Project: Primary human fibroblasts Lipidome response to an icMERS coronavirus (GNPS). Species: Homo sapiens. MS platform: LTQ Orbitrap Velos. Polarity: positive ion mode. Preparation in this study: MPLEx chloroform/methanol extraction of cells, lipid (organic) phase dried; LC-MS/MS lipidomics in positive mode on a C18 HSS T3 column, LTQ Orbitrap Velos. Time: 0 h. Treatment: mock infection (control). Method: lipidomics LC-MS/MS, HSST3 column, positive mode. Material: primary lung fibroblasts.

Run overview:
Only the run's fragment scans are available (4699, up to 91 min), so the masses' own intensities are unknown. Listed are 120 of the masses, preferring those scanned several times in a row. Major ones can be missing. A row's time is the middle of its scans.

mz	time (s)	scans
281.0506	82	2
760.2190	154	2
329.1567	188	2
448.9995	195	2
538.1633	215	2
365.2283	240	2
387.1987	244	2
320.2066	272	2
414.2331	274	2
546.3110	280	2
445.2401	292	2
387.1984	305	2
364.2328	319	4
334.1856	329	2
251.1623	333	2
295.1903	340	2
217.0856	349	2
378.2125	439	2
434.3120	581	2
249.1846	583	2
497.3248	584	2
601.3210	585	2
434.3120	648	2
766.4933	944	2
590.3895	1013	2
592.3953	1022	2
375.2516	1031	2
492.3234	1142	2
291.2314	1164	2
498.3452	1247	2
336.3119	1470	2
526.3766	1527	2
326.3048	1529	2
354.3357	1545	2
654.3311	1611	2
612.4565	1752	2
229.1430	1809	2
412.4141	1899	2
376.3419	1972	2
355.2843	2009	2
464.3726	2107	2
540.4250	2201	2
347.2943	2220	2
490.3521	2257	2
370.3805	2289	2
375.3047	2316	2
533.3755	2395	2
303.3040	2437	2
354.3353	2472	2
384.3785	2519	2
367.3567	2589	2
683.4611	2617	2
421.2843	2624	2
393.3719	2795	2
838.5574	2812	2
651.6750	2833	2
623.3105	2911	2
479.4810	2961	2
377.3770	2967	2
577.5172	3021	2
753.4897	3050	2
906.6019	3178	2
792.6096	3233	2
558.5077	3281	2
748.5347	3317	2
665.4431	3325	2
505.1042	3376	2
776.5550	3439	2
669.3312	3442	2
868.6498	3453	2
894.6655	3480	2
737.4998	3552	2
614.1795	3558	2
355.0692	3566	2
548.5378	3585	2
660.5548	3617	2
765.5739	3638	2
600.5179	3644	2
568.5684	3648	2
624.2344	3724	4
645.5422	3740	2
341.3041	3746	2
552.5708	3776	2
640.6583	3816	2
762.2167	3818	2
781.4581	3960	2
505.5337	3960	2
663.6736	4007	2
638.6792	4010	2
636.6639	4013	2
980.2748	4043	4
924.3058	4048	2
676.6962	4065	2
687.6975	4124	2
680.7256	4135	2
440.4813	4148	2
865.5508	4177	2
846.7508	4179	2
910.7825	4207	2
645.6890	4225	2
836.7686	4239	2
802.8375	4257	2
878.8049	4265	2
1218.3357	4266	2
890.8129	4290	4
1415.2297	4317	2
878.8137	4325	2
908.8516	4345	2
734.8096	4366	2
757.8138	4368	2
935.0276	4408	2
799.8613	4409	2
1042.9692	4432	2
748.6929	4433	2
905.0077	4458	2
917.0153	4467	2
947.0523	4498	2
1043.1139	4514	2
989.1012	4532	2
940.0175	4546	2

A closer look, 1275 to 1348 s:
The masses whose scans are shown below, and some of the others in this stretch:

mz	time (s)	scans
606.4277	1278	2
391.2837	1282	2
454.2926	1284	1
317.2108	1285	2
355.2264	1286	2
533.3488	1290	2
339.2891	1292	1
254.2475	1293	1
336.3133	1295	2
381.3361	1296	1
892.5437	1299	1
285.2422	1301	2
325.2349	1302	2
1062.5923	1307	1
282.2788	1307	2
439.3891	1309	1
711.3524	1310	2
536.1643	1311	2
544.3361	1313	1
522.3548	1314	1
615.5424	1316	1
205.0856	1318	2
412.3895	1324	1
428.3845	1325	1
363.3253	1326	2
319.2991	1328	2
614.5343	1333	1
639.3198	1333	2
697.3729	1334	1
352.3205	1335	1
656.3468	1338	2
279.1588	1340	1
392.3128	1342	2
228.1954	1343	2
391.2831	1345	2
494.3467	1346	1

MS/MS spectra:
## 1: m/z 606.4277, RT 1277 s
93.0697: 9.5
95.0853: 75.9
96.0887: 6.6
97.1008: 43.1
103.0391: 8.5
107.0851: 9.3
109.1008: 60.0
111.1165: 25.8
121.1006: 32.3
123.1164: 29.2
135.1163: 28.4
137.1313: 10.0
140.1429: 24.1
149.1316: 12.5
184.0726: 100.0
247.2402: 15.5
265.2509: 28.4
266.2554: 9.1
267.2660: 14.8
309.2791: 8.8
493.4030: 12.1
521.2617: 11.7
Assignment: Low-mass fragments fit 149.1316 C11H17+, 140.1429 C9H18N+, 135.1163 C10H15+, 123.1164 C9H15+, 121.1006 C9H13+, 111.1165 C8H15+, 109.1008 C8H13+, 107.0851 C8H11+, 103.0391 C4H7O3+, 97.1008 C7H13+, 95.0853 C7H11+, 93.0697 C7H9+. Candidate ion formulas, none certain: C35H61NO5P+, score 0.13.

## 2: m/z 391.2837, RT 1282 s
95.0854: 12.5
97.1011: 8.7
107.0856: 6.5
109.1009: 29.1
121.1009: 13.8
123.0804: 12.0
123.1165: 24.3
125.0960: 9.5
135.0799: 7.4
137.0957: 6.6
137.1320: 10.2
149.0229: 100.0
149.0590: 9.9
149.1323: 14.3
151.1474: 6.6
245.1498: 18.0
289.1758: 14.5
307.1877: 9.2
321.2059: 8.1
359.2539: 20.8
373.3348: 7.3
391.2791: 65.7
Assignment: Low-mass fragments fit 151.1474 C11H19+, 149.1323 C11H17+, 137.1320 C10H17+, 123.1165 C9H15+, 121.1009 C9H13+, 109.1009 C8H13+, 107.0856 C8H11+, 97.1011 C7H13+, 95.0854 C7H11+. Candidate ion formulas, none certain: C24H39O4+, score 0.49.

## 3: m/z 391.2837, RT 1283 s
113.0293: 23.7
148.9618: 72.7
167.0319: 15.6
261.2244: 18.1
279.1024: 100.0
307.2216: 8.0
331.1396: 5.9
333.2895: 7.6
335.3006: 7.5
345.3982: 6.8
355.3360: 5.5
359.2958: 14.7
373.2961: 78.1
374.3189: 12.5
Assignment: Ion formula probably C24H39O4+. Much of the strong signal is not assigned to this ion.

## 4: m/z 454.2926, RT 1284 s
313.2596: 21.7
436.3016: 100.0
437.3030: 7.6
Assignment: The ion is C21H45NO7P+. A better scan would help confirm this. Much of the strong signal is not assigned to this ion.

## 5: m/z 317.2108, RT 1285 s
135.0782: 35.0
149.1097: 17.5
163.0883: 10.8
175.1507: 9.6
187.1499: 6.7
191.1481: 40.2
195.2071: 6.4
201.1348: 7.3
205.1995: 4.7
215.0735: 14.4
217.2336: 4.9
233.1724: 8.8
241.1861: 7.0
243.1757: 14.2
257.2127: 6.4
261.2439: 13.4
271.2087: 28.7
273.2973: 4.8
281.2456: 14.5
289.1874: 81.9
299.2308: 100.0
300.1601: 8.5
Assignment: The ion is C20H29O3+. A better scan would help confirm this.

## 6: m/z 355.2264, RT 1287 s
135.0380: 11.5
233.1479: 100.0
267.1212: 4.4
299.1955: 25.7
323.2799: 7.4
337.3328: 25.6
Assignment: The ion is C23H31O3+. A better scan would help confirm this. Much of the strong signal is not assigned to this ion.

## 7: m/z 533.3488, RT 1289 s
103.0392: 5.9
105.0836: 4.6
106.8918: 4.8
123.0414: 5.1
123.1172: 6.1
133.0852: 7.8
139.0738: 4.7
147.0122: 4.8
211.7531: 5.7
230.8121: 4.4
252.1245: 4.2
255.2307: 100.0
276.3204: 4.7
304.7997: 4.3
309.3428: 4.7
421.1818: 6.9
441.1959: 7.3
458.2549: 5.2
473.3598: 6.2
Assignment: Low-mass fragments fit 123.1172 C9H15+, 103.0392 C4H7O3+.

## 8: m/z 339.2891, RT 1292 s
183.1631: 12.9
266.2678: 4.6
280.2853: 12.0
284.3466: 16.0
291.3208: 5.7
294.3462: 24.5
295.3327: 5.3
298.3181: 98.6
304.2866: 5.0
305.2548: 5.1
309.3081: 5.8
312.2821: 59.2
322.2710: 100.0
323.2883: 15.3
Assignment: Ion formula probably C21H39O3+. A better scan would help confirm this. Much of the strong signal is not assigned to this ion.

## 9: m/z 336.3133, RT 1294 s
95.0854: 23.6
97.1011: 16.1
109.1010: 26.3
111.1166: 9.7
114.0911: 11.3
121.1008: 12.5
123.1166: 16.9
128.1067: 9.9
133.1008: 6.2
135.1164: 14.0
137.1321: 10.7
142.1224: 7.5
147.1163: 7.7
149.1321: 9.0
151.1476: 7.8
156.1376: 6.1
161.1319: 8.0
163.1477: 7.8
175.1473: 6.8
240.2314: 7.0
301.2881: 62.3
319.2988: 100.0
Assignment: Low-mass fragments fit 135.1164 C10H15+, 133.1008 C10H13+, 123.1166 C9H15+, 121.1008 C9H13+, 111.1166 C8H15+, 109.1010 C8H13+, 97.1011 C7H13+, 95.0854 C7H11+.

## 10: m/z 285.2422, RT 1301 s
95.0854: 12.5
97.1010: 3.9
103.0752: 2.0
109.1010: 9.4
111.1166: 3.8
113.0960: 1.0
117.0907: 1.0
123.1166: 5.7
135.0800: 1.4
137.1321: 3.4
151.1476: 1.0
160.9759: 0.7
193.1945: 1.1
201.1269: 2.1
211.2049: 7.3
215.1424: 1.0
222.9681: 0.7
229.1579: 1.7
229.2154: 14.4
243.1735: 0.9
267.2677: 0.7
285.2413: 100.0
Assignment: Tentatively the lipid MG 14:0 (C17H34O4, [M+H-H2O]+). (p = 0.59).
Peaks: 285.2413 C17H33O3+ precursor; 229.2154 C14H29O2+ (C3H4O lost); 211.2049 C14H27O+ (C3H6O2 lost); 193.1945 C14H25+ (C3H8O3 lost); 151.1476 C11H19+ (C6H14O3 lost); 137.1321 C10H17+ (C7H16O3 lost); 135.0800 C9H11O+; 123.1166 C9H15+ (C8H18O3 lost); 117.0907 C6H13O2+ (C11H20O lost); 113.0960 C7H13O+ (C10H20O2 lost); 111.1166 C8H15+ (C9H18O3 lost); 109.1010 C8H13+ (C9H20O3 lost); 103.0752 C5H11O2+ (C12H22O lost); 97.1010 C7H13+ (C10H20O3 lost); 95.0854 C7H11+ (C10H22O3 lost)

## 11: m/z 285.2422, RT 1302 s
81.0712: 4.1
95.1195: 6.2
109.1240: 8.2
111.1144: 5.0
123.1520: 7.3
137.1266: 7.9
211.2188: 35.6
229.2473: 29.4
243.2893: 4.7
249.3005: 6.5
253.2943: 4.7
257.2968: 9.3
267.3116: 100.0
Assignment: The ion is C17H33O3+. A better scan would help confirm this. Much of the strong signal is not assigned to this ion.

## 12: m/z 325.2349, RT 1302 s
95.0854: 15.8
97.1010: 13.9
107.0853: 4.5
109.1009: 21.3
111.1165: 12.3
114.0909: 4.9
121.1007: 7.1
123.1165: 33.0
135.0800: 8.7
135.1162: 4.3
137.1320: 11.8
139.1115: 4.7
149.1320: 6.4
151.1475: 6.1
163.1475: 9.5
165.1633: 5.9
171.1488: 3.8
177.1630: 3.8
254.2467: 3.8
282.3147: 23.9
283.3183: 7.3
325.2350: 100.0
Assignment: Low-mass fragments fit 165.1633 C12H21+, 163.1475 C12H19+, 151.1475 C11H19+, 149.1320 C11H17+, 137.1320 C10H17+, 135.1162 C10H15+, 123.1165 C9H15+, 121.1007 C9H13+, 111.1165 C8H15+, 109.1009 C8H13+, 107.0853 C8H11+, 97.1010 C7H13+, 95.0854 C7H11+.

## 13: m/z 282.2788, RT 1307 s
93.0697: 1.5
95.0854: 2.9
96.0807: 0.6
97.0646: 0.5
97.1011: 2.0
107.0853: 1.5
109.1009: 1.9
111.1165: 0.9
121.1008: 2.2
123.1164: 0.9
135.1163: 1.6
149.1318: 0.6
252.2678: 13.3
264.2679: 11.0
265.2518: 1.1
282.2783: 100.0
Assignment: SPB 18:1;O2, C18H37NO2, [M+H-H2O]+ (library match). The places of the oxygens and of any double bond are not determined.
Peaks: 282.2783 C18H36NO+ precursor; 264.2679 C18H34N+ (H2O lost); 252.2678 C17H34N+ (CH2O lost); 135.1163 C10H15+; 121.1008 C9H13+; 109.1009 C8H13+ (C10H23NO lost); 107.0853 C8H11+; 97.1011 C7H13+ (C11H23NO lost); 95.0854 C7H11+ (C11H25NO lost); 93.0697 C7H9+

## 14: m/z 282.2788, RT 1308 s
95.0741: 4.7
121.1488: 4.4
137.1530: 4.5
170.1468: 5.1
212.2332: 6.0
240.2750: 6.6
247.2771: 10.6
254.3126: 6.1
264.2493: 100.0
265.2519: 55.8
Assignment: Ion formula probably C18H36NO+.

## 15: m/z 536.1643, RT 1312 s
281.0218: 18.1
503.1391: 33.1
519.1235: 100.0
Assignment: Likely siloxane background ion. A better scan would help confirm this. (p = 0.93)

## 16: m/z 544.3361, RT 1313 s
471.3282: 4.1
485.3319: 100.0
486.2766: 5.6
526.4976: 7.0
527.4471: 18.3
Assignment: The ion is C26H52NNaO7P+. A better scan would help confirm this.

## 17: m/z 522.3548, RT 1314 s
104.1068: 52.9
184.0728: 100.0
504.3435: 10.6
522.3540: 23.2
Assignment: [M+H]+ of LPC 18:1, C26H52NO7P (rule-based lipid annotation).
Peaks: 522.3540 C26H53NO7P+ precursor; 504.3435 C26H51NO6P+ (H2O lost); 184.0728 C5H15NO4P+; 104.1068 C5H14NO+

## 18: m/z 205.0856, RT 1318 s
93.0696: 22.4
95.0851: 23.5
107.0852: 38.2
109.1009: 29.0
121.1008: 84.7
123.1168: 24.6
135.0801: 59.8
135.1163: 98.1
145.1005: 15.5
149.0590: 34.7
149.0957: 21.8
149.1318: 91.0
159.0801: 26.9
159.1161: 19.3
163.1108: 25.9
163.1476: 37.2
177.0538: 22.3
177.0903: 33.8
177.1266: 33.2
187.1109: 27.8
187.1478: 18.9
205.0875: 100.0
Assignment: The ion is C12H13O3+.

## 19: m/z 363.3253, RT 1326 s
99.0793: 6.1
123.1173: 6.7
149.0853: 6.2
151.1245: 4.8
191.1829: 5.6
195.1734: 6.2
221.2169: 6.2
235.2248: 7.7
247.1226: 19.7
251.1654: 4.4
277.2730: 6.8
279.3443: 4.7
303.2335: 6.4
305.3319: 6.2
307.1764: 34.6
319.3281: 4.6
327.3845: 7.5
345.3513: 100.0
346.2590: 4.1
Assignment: Ion formula probably C24H43O2+. A better scan would help confirm this. Much of the strong signal is not assigned to this ion.

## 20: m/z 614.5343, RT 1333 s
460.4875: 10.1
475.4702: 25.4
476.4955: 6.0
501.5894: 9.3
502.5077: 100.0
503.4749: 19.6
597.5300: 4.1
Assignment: Ion formula probably C36H72NO6+. A better scan would help confirm this. (p = 0.68).
Peaks: 460.4875 C32H62N+ (C4H10O6 lost)

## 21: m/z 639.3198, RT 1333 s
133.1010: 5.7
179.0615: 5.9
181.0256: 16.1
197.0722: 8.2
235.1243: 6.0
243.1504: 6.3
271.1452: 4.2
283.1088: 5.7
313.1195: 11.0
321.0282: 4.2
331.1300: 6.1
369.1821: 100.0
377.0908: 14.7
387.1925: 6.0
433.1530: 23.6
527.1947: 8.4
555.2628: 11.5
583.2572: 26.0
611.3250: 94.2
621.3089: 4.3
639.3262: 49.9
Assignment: Precursor loses CO to 611.3250, C4H8 to 583.2572. Low-mass fragments fit 133.1010 C10H13+.

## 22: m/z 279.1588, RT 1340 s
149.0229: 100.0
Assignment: Putatively Dibutyl phthalate (C16H22O4, [M+H]+): CCCCOC(=O)c1ccccc1C(=O)OCCCC Regioisomers cannot be ruled out by MS2.
Peaks: 149.0229 C8H5O3+ (C8H18O lost)

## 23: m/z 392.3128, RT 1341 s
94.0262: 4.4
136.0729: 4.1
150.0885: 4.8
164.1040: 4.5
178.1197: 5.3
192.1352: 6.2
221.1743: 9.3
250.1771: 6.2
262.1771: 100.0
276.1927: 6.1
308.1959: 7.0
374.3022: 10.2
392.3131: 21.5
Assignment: Precursor loses H2O to 374.3022. Candidate ion formulas, none certain: C22H43NNaO3+, score 0.11.

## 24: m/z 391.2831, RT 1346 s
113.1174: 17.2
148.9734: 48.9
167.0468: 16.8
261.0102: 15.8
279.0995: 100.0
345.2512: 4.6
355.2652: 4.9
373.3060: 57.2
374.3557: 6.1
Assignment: Ion formula probably C24H39O4+. A better scan would help confirm this. Much of the strong signal is not assigned to this ion.

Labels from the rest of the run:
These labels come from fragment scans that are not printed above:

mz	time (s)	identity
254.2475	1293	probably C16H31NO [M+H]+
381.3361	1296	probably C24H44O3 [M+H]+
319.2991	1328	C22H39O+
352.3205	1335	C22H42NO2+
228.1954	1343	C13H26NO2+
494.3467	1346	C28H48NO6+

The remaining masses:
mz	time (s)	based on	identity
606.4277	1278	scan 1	unknown
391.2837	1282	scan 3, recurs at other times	tentatively C24H39O4+ (the spectrum may be mixed) (perhaps background, or a peak's tail)
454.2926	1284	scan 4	probably C21H45NO7P+ (the spectrum may be mixed)
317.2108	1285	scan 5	probably C20H29O3+
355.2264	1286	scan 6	probably C23H31O3+ (the spectrum may be mixed)
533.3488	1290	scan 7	unknown
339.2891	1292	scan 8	tentatively C21H39O3+ (the spectrum may be mixed)
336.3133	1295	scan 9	unknown
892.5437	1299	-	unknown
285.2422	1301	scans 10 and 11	tentatively MG 14:0, C17H34O4 [M+H-H2O]+
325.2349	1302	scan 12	unknown
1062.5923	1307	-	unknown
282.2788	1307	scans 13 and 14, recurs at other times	putatively SPB 18:1;O2, C18H37NO2 [M+H-H2O]+ (perhaps background, or a peak's tail)
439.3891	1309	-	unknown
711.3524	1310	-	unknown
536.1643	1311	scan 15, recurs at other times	probably a siloxane background ion (perhaps background, or a peak's tail)
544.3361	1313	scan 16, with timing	probably [M+Na]+ of the molecule that gives 522.3548 (LPC 18:1)
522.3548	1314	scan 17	LPC 18:1, C26H52NO7P [M+H]+
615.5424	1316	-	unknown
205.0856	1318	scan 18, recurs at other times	probably C12H13O3+ (perhaps background, or a peak's tail)
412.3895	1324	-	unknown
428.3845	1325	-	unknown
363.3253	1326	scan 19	tentatively C24H43O2+ (the spectrum may be mixed)
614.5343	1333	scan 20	tentatively C36H72NO6+
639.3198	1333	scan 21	unknown
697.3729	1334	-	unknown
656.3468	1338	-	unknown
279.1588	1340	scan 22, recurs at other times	putatively Dibutyl phthalate or an isomer, C16H22O4 [M+H]+, usually a lab contaminant (perhaps background, or a peak's tail)
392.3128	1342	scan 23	unknown
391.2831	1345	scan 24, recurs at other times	tentatively C24H39O4+ (the spectrum may be mixed) (perhaps background, or a peak's tail)

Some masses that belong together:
- At 1314 s, 2 masses probably come from one molecule, LPC 18:1 (C26H52NO7P): 522.3548 [M+H]+ and 544.3361 [M+Na]+.